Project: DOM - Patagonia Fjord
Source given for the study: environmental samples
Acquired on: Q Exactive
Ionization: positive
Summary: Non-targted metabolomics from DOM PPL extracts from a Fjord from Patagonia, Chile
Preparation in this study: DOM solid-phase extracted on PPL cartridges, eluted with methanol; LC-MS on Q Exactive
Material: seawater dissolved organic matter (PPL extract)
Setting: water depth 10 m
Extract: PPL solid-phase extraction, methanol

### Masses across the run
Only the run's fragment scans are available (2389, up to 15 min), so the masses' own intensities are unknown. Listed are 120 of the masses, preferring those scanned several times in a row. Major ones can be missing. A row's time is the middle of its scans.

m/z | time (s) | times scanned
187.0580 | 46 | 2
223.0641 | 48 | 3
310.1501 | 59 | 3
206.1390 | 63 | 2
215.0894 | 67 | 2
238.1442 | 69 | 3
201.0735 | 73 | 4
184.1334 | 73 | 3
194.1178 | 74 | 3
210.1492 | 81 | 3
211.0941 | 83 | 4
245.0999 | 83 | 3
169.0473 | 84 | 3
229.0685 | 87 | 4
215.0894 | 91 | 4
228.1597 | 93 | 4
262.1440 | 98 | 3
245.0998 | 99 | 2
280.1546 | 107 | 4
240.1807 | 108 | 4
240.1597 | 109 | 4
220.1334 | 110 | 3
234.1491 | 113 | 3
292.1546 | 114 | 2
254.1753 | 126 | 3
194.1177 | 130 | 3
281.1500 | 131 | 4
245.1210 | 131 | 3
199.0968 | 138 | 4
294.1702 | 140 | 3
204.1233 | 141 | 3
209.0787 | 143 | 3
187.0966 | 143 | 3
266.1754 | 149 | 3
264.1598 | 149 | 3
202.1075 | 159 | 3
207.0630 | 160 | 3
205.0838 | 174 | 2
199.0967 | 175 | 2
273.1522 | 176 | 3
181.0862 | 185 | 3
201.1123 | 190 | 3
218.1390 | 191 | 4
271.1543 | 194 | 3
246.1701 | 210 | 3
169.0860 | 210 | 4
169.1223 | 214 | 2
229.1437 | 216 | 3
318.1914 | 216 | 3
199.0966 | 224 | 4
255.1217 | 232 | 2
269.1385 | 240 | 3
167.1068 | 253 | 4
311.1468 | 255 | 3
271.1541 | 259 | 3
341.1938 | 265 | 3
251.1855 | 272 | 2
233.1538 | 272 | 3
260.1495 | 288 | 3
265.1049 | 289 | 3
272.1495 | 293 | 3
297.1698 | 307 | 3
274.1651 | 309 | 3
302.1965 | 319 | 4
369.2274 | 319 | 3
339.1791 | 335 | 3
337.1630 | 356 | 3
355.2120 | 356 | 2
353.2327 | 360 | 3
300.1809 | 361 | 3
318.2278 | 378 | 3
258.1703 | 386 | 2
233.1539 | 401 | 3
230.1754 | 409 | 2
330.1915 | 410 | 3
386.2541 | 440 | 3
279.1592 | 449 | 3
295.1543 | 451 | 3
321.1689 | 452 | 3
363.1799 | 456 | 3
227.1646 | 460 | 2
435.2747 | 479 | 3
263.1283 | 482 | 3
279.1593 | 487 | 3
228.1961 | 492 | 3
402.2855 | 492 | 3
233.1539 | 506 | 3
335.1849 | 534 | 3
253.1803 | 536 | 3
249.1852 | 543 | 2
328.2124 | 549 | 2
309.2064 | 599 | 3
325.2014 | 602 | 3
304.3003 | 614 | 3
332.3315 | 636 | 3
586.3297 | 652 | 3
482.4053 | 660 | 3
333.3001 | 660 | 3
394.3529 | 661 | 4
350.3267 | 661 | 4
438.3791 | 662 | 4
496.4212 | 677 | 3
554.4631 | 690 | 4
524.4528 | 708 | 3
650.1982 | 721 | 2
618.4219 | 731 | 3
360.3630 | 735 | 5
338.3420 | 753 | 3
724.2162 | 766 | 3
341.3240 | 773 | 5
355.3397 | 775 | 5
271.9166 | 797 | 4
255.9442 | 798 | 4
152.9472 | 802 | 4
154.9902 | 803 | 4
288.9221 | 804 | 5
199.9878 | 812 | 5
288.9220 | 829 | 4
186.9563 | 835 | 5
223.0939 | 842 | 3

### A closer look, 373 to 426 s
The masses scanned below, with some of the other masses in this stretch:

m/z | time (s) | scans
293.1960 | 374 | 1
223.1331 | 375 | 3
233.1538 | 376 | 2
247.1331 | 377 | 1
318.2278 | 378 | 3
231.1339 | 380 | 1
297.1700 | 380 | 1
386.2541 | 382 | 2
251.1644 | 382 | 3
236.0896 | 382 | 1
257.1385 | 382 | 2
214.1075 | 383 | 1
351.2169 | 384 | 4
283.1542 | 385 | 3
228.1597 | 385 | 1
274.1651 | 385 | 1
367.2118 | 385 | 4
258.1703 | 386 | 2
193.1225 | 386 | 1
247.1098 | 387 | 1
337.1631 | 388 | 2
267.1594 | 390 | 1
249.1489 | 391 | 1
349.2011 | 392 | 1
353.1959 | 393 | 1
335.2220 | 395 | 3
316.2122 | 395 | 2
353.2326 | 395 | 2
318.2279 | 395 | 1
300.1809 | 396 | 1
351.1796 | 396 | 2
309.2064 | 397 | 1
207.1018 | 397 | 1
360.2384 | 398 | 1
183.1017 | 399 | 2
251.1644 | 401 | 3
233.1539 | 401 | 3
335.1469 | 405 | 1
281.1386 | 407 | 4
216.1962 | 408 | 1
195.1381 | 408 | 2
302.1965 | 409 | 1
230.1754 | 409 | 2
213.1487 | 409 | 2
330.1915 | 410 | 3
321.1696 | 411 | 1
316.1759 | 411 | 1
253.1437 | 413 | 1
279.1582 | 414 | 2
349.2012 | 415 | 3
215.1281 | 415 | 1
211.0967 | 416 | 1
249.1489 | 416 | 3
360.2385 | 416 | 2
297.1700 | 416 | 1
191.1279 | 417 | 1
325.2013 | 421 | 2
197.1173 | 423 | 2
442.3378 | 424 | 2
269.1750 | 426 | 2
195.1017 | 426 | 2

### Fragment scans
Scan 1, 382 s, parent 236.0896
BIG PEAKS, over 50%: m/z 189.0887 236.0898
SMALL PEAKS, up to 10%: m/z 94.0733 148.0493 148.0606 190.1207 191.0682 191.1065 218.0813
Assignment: C10H15NNaO4+; most likely C10H15NO4 as [M+Na]+. No structure assigned.

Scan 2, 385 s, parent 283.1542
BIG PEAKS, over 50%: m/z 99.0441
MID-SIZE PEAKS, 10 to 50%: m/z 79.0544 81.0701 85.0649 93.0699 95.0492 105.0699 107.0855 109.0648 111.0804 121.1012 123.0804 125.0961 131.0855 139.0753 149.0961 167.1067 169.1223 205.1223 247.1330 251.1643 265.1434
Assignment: Ion formula C15H23O5+; adduct and structure open.
Assigned peaks:
- 79.0544 = C6H7+
- 81.0701 = C6H9+
- 85.0649 = C5H9O+
- 93.0699 = C7H9+
- 95.0492 = C6H7O+
- 99.0441 = C5H7O2+
- 105.0699 = C8H9+
- 107.0855 = C8H11+
- 109.0648 = C7H9O+
- 111.0804 = C7H11O+
- 131.0855 = C10H11+
- 139.0753 = C8H11O2+
- 167.1067 = C10H15O2+
- 169.1223 = C10H17O2+
- 205.1223 = C13H17O2+
- 247.1330 = C15H19O3+
- 265.1434 = C15H21O4+

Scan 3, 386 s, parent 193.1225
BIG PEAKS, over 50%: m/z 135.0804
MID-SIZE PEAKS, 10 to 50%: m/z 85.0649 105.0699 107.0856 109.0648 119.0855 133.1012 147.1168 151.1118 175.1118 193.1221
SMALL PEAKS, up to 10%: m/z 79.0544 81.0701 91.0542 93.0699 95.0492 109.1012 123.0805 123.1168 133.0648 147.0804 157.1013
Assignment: Ion formula C12H17O2+; adduct and structure open.
Assigned peaks:
- 81.0701 = C6H9+
- 85.0649 = C5H9O+
- 91.0542 = C7H7+
- 93.0699 = C7H9+
- 95.0492 = C6H7O+
- 105.0699 = C8H9+
- 107.0856 = C8H11+
- 109.0648 = C7H9O+
- 109.1012 = C8H13+
- 119.0855 = C9H11+
- 123.1168 = C9H15+
- 133.0648 = C9H9O+
- 147.0804 = C10H11O+
- 147.1168 = C11H15+
- 151.1118 = C10H15O+
- 157.1013 = C12H13+
- 175.1118 = C12H15O+
- 193.1221 = C12H17O2+ (precursor)

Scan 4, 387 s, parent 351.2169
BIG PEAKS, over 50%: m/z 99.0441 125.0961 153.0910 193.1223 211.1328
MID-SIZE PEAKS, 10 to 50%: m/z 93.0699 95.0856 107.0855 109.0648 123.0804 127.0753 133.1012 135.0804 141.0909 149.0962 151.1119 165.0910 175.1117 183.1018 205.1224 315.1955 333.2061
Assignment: Ion formula C20H31O5+; adduct and structure open.
Assigned peaks:
- 93.0699 = C7H9+
- 95.0856 = C7H11+
- 99.0441 = C5H7O2+
- 107.0855 = C8H11+
- 109.0648 = C7H9O+
- 127.0753 = C7H11O2+
- 141.0909 = C8H13O2+
- 151.1119 = C10H15O+
- 153.0910 = C9H13O2+
- 165.0910 = C10H13O2+
- 175.1117 = C12H15O+
- 183.1018 = C10H15O3+
- 193.1223 = C12H17O2+
- 205.1224 = C13H17O2+
- 211.1328 = C12H19O3+
- 315.1955 = C20H27O3+
- 333.2061 = C20H29O4+

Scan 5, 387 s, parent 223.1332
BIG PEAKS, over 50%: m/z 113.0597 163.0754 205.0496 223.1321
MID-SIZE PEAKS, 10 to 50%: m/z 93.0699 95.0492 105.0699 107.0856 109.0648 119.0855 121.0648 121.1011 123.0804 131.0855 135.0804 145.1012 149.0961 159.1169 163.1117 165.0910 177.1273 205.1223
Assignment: Ion formula C13H19O3+; adduct and structure open.
Assigned peaks:
- 93.0699 = C7H9+
- 95.0492 = C6H7O+
- 105.0699 = C8H9+
- 107.0856 = C8H11+
- 109.0648 = C7H9O+
- 113.0597 = C6H9O2+
- 119.0855 = C9H11+
- 121.0648 = C8H9O+
- 131.0855 = C10H11+
- 145.1012 = C11H13+
- 159.1169 = C12H15+
- 163.0754 = C10H11O2+
- 163.1117 = C11H15O+
- 165.0910 = C10H13O2+
- 177.1273 = C12H17O+
- 205.1223 = C13H17O2+
- 223.1321 = C13H19O3+ (precursor)

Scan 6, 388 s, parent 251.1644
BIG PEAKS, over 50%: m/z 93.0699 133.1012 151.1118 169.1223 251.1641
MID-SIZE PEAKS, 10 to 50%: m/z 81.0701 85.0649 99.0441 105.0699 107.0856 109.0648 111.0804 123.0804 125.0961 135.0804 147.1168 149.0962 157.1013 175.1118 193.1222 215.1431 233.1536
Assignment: Ion formula C15H23O3+; adduct and structure open.
Assigned peaks:
- 81.0701 = C6H9+
- 85.0649 = C5H9O+
- 93.0699 = C7H9+
- 99.0441 = C5H7O2+
- 105.0699 = C8H9+
- 107.0856 = C8H11+
- 109.0648 = C7H9O+
- 111.0804 = C7H11O+
- 147.1168 = C11H15+
- 151.1118 = C10H15O+
- 157.1013 = C12H13+
- 169.1223 = C10H17O2+
- 175.1118 = C12H15O+
- 193.1222 = C12H17O2+
- 215.1431 = C15H19O+
- 233.1536 = C15H21O2+
- 251.1641 = C15H23O3+ (precursor)

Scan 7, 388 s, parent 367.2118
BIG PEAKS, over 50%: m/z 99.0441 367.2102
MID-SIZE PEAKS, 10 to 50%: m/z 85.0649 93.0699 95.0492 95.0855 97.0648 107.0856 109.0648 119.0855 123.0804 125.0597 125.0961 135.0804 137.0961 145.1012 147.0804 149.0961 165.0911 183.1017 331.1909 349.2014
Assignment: Best ion formula, uncertain: C20H31O6+.
Assigned peaks:
- 85.0649 = C5H9O+
- 93.0699 = C7H9+
- 95.0492 = C6H7O+
- 95.0855 = C7H11+
- 97.0648 = C6H9O+
- 99.0441 = C5H7O2+
- 107.0856 = C8H11+
- 109.0648 = C7H9O+
- 119.0855 = C9H11+
- 125.0597 = C7H9O2+
- 137.0961 = C9H13O+
- 145.1012 = C11H13+
- 147.0804 = C10H11O+
- 165.0911 = C10H13O2+
- 183.1017 = C10H15O3+
- 331.1909 = C20H27O4+
- 349.2014 = C20H29O5+
- 367.2102 = C20H31O6+ (precursor)

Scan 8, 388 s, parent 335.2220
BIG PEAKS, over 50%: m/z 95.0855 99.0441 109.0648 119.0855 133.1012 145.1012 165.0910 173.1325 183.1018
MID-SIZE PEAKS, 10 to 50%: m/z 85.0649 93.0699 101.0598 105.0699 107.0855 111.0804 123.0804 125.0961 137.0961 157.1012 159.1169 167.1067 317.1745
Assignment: Ion formula C20H31O4+; adduct and structure open.
Assigned peaks:
- 85.0649 = C5H9O+
- 93.0699 = C7H9+
- 95.0855 = C7H11+
- 99.0441 = C5H7O2+
- 101.0598 = C5H9O2+
- 105.0699 = C8H9+
- 107.0855 = C8H11+
- 109.0648 = C7H9O+
- 111.0804 = C7H11O+
- 119.0855 = C9H11+
- 137.0961 = C9H13O+
- 145.1012 = C11H13+
- 157.1012 = C12H13+
- 159.1169 = C12H15+
- 165.0910 = C10H13O2+
- 167.1067 = C10H15O2+
- 173.1325 = C13H17+
- 183.1018 = C10H15O3+

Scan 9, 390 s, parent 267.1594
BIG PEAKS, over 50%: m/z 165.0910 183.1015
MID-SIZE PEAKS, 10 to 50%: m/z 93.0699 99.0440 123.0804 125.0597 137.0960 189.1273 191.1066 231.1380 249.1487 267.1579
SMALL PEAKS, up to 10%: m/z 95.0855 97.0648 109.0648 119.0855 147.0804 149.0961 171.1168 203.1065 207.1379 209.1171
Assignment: Ion formula C15H23O4+; adduct and structure open.
Assigned peaks:
- 93.0699 = C7H9+
- 95.0855 = C7H11+
- 97.0648 = C6H9O+
- 99.0440 = C5H7O2+
- 109.0648 = C7H9O+
- 119.0855 = C9H11+
- 125.0597 = C7H9O2+
- 137.0960 = C9H13O+
- 147.0804 = C10H11O+
- 165.0910 = C10H13O2+
- 171.1168 = C13H15+
- 183.1015 = C10H15O3+
- 189.1273 = C13H17O+
- 191.1066 = C12H15O2+
- 203.1065 = C13H15O2+
- 207.1379 = C13H19O2+
- 209.1171 = C12H17O3+
- 231.1380 = C15H19O2+
- 249.1487 = C15H21O3+
- 267.1579 = C15H23O4+ (precursor)

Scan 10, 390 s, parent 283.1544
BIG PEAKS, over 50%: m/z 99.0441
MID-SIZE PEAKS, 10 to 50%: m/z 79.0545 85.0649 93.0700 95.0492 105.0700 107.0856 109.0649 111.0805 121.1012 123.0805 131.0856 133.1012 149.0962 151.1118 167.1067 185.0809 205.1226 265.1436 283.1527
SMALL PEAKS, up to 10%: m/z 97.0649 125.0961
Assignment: Ion formula C15H23O5+; adduct and structure open.
Assigned peaks:
- 79.0545 = C6H7+
- 85.0649 = C5H9O+
- 93.0700 = C7H9+
- 95.0492 = C6H7O+
- 97.0649 = C6H9O+
- 99.0441 = C5H7O2+
- 105.0700 = C8H9+
- 107.0856 = C8H11+
- 109.0649 = C7H9O+
- 111.0805 = C7H11O+
- 131.0856 = C10H11+
- 151.1118 = C10H15O+
- 167.1067 = C10H15O2+
- 185.0809 = C9H13O4+
- 205.1226 = C13H17O2+
- 265.1436 = C15H21O4+
- 283.1527 = C15H23O5+ (precursor)

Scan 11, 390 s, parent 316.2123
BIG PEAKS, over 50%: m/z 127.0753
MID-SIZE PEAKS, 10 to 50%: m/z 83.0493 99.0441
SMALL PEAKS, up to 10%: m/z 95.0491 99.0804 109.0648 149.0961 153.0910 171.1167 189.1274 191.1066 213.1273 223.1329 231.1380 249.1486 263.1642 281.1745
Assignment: C16H30NO5+; most likely C16H26O5 as [M+NH4]+. No structure assigned.
Assigned peaks:
- 83.0493 = C5H7O+
- 99.0441 = C5H7O2+
- 127.0753 = C7H11O2+
- 153.0910 = C9H13O2+
- 281.1745 = C16H25O4+

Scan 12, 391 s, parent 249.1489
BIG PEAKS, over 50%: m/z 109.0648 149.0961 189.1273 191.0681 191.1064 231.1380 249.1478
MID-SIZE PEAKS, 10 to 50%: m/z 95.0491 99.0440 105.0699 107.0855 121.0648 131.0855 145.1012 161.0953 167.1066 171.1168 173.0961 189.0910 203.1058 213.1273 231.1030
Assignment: Ion formula C15H21O3+; adduct and structure open.
Assigned peaks:
- 95.0491 = C6H7O+
- 99.0440 = C5H7O2+
- 105.0699 = C8H9+
- 107.0855 = C8H11+
- 109.0648 = C7H9O+
- 121.0648 = C8H9O+
- 131.0855 = C10H11+
- 145.1012 = C11H13+
- 161.0953 = C11H13O+
- 167.1066 = C10H15O2+
- 171.1168 = C13H15+
- 173.0961 = C12H13O+
- 189.0910 = C12H13O2+
- 189.1273 = C13H17O+
- 191.1064 = C12H15O2+
- 203.1058 = C13H15O2+
- 213.1273 = C15H17O+
- 231.1380 = C15H19O2+
- 249.1478 = C15H21O3+ (precursor)

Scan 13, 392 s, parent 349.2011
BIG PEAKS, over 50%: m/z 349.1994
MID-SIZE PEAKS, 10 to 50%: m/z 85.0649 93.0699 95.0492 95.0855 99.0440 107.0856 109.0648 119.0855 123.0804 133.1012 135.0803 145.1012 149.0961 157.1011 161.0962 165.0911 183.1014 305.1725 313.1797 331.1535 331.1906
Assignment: Ion formula C20H29O5+; adduct and structure open.
Assigned peaks:
- 85.0649 = C5H9O+
- 93.0699 = C7H9+
- 95.0492 = C6H7O+
- 95.0855 = C7H11+
- 99.0440 = C5H7O2+
- 107.0856 = C8H11+
- 109.0648 = C7H9O+
- 119.0855 = C9H11+
- 145.1012 = C11H13+
- 157.1011 = C12H13+
- 161.0962 = C11H13O+
- 165.0911 = C10H13O2+
- 183.1014 = C10H15O3+
- 313.1797 = C20H25O3+
- 331.1906 = C20H27O4+
- 349.1994 = C20H29O5+ (precursor)

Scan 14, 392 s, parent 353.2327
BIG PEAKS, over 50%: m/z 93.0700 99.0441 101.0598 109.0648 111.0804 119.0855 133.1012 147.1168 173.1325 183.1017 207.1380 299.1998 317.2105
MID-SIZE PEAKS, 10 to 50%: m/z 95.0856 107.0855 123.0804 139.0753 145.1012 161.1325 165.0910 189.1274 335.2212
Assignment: C20H33O5+; most likely C20H32O5 as [M+H]+. No structure assigned.
Assigned peaks:
- 93.0700 = C7H9+
- 95.0856 = C7H11+
- 99.0441 = C5H7O2+
- 101.0598 = C5H9O2+
- 107.0855 = C8H11+
- 109.0648 = C7H9O+
- 111.0804 = C7H11O+
- 119.0855 = C9H11+
- 139.0753 = C8H11O2+
- 145.1012 = C11H13+
- 147.1168 = C11H15+
- 161.1325 = C12H17+
- 165.0910 = C10H13O2+
- 173.1325 = C13H17+
- 183.1017 = C10H15O3+
- 189.1274 = C13H17O+
- 207.1380 = C13H19O2+
- 299.1998 = C20H27O2+
- 317.2105 = C20H29O3+
- 335.2212 = C20H31O4+

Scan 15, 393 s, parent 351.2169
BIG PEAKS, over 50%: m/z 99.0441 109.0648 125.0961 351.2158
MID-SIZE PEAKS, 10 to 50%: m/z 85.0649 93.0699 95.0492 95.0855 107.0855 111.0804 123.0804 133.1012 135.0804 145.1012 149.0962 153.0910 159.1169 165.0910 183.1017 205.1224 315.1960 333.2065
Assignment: Ion formula C20H31O5+; adduct and structure open.
Assigned peaks:
- 85.0649 = C5H9O+
- 93.0699 = C7H9+
- 95.0492 = C6H7O+
- 95.0855 = C7H11+
- 99.0441 = C5H7O2+
- 107.0855 = C8H11+
- 109.0648 = C7H9O+
- 111.0804 = C7H11O+
- 145.1012 = C11H13+
- 153.0910 = C9H13O2+
- 159.1169 = C12H15+
- 165.0910 = C10H13O2+
- 183.1017 = C10H15O3+
- 205.1224 = C13H17O2+
- 315.1960 = C20H27O3+
- 333.2065 = C20H29O4+
- 351.2158 = C20H31O5+ (precursor)

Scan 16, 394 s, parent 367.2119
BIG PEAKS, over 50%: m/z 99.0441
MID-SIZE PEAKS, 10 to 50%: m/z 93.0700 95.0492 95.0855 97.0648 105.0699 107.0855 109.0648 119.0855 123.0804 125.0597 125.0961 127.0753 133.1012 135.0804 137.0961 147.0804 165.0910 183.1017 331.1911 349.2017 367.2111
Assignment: Best ion formula, uncertain: C20H31O6+.
Assigned peaks:
- 93.0700 = C7H9+
- 95.0492 = C6H7O+
- 95.0855 = C7H11+
- 97.0648 = C6H9O+
- 99.0441 = C5H7O2+
- 105.0699 = C8H9+
- 107.0855 = C8H11+
- 109.0648 = C7H9O+
- 119.0855 = C9H11+
- 125.0597 = C7H9O2+
- 127.0753 = C7H11O2+
- 137.0961 = C9H13O+
- 147.0804 = C10H11O+
- 165.0910 = C10H13O2+
- 183.1017 = C10H15O3+
- 331.1911 = C20H27O4+
- 349.2017 = C20H29O5+
- 367.2111 = C20H31O6+ (precursor)

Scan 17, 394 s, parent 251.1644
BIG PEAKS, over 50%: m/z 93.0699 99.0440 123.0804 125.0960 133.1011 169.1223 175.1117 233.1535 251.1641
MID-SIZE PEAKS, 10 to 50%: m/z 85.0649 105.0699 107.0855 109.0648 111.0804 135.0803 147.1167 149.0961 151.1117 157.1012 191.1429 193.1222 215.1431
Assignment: Ion formula C15H23O3+; adduct and structure open.
Assigned peaks:
- 85.0649 = C5H9O+
- 93.0699 = C7H9+
- 99.0440 = C5H7O2+
- 105.0699 = C8H9+
- 107.0855 = C8H11+
- 109.0648 = C7H9O+
- 111.0804 = C7H11O+
- 147.1167 = C11H15+
- 151.1117 = C10H15O+
- 157.1012 = C12H13+
- 169.1223 = C10H17O2+
- 175.1117 = C12H15O+
- 191.1429 = C13H19O+
- 193.1222 = C12H17O2+
- 215.1431 = C15H19O+
- 233.1535 = C15H21O2+
- 251.1641 = C15H23O3+ (precursor)

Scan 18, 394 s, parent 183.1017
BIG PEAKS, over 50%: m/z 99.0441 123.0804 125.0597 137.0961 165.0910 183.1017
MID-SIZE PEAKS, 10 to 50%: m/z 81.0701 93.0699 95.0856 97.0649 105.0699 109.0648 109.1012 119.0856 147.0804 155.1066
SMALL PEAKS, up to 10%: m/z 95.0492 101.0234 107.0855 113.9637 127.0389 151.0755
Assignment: Ion formula C10H15O3+; adduct and structure open.
Assigned peaks:
- 81.0701 = C6H9+
- 93.0699 = C7H9+
- 95.0492 = C6H7O+
- 95.0856 = C7H11+
- 97.0649 = C6H9O+
- 99.0441 = C5H7O2+
- 101.0234 = C4H5O3+
- 105.0699 = C8H9+
- 107.0855 = C8H11+
- 109.0648 = C7H9O+
- 109.1012 = C8H13+
- 119.0856 = C9H11+
- 125.0597 = C7H9O2+
- 127.0389 = C6H7O3+
- 137.0961 = C9H13O+
- 147.0804 = C10H11O+
- 151.0755 = C9H11O2+
- 155.1066 = C9H15O2+
- 165.0910 = C10H13O2+
- 183.1017 = C10H15O3+ (precursor)

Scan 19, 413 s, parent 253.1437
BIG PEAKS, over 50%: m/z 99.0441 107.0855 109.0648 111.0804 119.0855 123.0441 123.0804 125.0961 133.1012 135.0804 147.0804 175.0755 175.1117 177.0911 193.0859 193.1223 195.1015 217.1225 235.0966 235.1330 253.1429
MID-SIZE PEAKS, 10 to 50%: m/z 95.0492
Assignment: Ion formula C14H21O4+; adduct and structure open.
Assigned peaks:
- 95.0492 = C6H7O+
- 99.0441 = C5H7O2+
- 107.0855 = C8H11+
- 109.0648 = C7H9O+
- 111.0804 = C7H11O+
- 119.0855 = C9H11+
- 123.0441 = C7H7O2+
- 147.0804 = C10H11O+
- 175.0755 = C11H11O2+
- 175.1117 = C12H15O+
- 177.0911 = C11H13O2+
- 193.0859 = C11H13O3+
- 193.1223 = C12H17O2+
- 195.1015 = C11H15O3+
- 217.1225 = C14H17O2+
- 235.1330 = C14H19O3+
- 253.1429 = C14H21O4+ (precursor)

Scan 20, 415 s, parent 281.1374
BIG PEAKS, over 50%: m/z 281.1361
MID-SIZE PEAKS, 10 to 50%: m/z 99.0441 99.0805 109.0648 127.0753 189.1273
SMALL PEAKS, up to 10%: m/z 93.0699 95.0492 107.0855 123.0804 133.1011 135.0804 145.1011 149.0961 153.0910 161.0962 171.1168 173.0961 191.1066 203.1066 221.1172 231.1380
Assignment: Precursor loses C2H4O2 to 221.1172. Small ions: 171.1168 C13H15+, 145.1011 C11H13+, 127.0753 C7H11O2+, 109.0648 C7H9O+, 107.0855 C8H11+, 99.0805 C6H11O+, 99.0441 C5H7O2+, 95.0492 C6H7O+, 93.0699 C7H9+.

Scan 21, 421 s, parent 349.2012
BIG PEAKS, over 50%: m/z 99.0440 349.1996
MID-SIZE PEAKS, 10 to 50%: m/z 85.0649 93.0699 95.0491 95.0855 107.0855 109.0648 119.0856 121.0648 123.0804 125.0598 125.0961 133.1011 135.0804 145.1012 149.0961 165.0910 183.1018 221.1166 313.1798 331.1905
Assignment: Ion formula C20H29O5+; adduct and structure open.
Assigned peaks:
- 85.0649 = C5H9O+
- 93.0699 = C7H9+
- 95.0491 = C6H7O+
- 95.0855 = C7H11+
- 99.0440 = C5H7O2+
- 107.0855 = C8H11+
- 109.0648 = C7H9O+
- 119.0856 = C9H11+
- 121.0648 = C8H9O+
- 125.0598 = C7H9O2+
- 145.1012 = C11H13+
- 165.0910 = C10H13O2+
- 183.1018 = C10H15O3+
- 221.1166 = C13H17O3+
- 313.1798 = C20H25O3+
- 331.1905 = C20H27O4+
- 349.1996 = C20H29O5+ (precursor)

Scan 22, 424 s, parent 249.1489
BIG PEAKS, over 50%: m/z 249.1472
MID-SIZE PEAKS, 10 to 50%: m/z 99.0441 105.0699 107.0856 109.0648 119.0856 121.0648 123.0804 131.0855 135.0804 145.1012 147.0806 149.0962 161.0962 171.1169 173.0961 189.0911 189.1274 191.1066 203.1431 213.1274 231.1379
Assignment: Ion formula C15H21O3+; adduct and structure open.
Assigned peaks:
- 99.0441 = C5H7O2+
- 105.0699 = C8H9+
- 107.0856 = C8H11+
- 109.0648 = C7H9O+
- 119.0856 = C9H11+
- 121.0648 = C8H9O+
- 131.0855 = C10H11+
- 145.1012 = C11H13+
- 147.0806 = C10H11O+
- 161.0962 = C11H13O+
- 171.1169 = C13H15+
- 173.0961 = C12H13O+
- 189.0911 = C12H13O2+
- 189.1274 = C13H17O+
- 191.1066 = C12H15O2+
- 203.1431 = C14H19O+
- 213.1274 = C15H17O+
- 231.1379 = C15H19O2+
- 249.1472 = C15H21O3+ (precursor)

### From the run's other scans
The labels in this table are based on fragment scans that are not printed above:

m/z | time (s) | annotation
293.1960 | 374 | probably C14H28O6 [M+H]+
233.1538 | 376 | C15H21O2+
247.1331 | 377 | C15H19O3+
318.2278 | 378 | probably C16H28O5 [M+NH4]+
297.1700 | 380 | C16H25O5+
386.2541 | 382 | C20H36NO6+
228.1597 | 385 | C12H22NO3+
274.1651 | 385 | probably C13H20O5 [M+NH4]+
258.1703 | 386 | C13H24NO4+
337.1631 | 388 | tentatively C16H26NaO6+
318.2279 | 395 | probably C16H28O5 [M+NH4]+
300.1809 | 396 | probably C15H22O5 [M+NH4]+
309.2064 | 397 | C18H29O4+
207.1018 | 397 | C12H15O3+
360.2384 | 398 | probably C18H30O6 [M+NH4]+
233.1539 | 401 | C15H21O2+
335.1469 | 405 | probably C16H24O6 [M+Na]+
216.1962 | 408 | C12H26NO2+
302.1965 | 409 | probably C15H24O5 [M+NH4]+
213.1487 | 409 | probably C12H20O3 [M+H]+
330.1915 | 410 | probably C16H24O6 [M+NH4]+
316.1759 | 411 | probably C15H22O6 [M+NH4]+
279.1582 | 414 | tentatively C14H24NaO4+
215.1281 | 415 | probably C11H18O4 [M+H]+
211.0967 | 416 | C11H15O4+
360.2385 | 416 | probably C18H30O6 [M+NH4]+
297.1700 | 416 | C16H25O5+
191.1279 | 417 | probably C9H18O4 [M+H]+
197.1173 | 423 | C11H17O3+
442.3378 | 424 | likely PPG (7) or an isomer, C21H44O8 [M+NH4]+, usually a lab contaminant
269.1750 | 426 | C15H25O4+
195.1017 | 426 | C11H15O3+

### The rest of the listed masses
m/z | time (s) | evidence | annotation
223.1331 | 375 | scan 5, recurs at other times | C13H19O3+ (perhaps background, or a peak's tail)
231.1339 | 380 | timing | probably [M+NH4]+ of the molecule that gives 236.0896 (C10H15NO4)
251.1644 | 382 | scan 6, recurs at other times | C15H23O3+ (perhaps background, or a peak's tail)
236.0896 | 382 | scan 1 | probably C10H15NO4 [M+Na]+
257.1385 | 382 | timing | probably [M+H]+ of the molecule that gives 274.1651 (C13H20O5)
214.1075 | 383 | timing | probably [M+H]+ of the molecule that gives 236.0896 (C10H15NO4)
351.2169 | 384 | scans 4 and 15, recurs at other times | C20H31O5+ (perhaps background, or a peak's tail)
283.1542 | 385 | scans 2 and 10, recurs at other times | C15H23O5+ (perhaps background, or a peak's tail)
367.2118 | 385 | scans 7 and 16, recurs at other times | tentatively C20H31O6+ (perhaps background, or a peak's tail)
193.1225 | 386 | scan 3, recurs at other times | C12H17O2+ (perhaps background, or a peak's tail)
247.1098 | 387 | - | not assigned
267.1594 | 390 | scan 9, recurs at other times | C15H23O4+ (perhaps background, or a peak's tail)
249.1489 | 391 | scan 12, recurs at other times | C15H21O3+ (perhaps background, or a peak's tail)
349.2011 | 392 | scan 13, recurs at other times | C20H29O5+ (perhaps background, or a peak's tail)
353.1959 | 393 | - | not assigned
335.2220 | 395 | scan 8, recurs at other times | C20H31O4+ (perhaps background, or a peak's tail)
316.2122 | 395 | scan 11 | probably C16H26O5 [M+NH4]+
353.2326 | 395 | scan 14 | probably C20H32O5 [M+H]+
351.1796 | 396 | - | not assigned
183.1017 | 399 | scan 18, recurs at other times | C10H15O3+ (perhaps background, or a peak's tail)
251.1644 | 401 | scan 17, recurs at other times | C15H23O3+ (perhaps background, or a peak's tail)
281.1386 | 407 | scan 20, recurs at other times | not assigned (perhaps background, or a peak's tail)
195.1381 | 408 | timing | probably [M+H-H2O]+ of the molecule that gives 213.1487 (C12H20O3)
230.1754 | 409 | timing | probably [M+NH4]+ of the molecule that gives 213.1487 (C12H20O3)
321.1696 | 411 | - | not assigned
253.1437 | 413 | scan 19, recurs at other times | C14H21O4+ (perhaps background, or a peak's tail)
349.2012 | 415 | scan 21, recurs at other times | C20H29O5+ (perhaps background, or a peak's tail)
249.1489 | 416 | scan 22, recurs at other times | C15H21O3+ (perhaps background, or a peak's tail)
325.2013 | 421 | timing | probably [M+H-H2O]+ of the molecule that gives 360.2385 (C18H30O6)

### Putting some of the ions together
- At 382 s, 3 masses probably come from one molecule, C10H15NO4: 236.0896 [M+Na]+, 214.1075 [M+H]+ and 231.1339 [M+NH4]+.
- At 385 s, 2 masses probably come from one molecule, C13H20O5: 274.1651 [M+NH4]+ and 257.1385 [M+H]+.
- At 409 s, 3 masses probably come from one molecule, C12H20O3: 213.1487 [M+H]+, 230.1754 [M+NH4]+ and 195.1381 [M+H-H2O]+.
- At 416 s, 2 masses probably come from one molecule, C18H30O6: 360.2385 [M+NH4]+ and 325.2013 [M+H-H2O]+.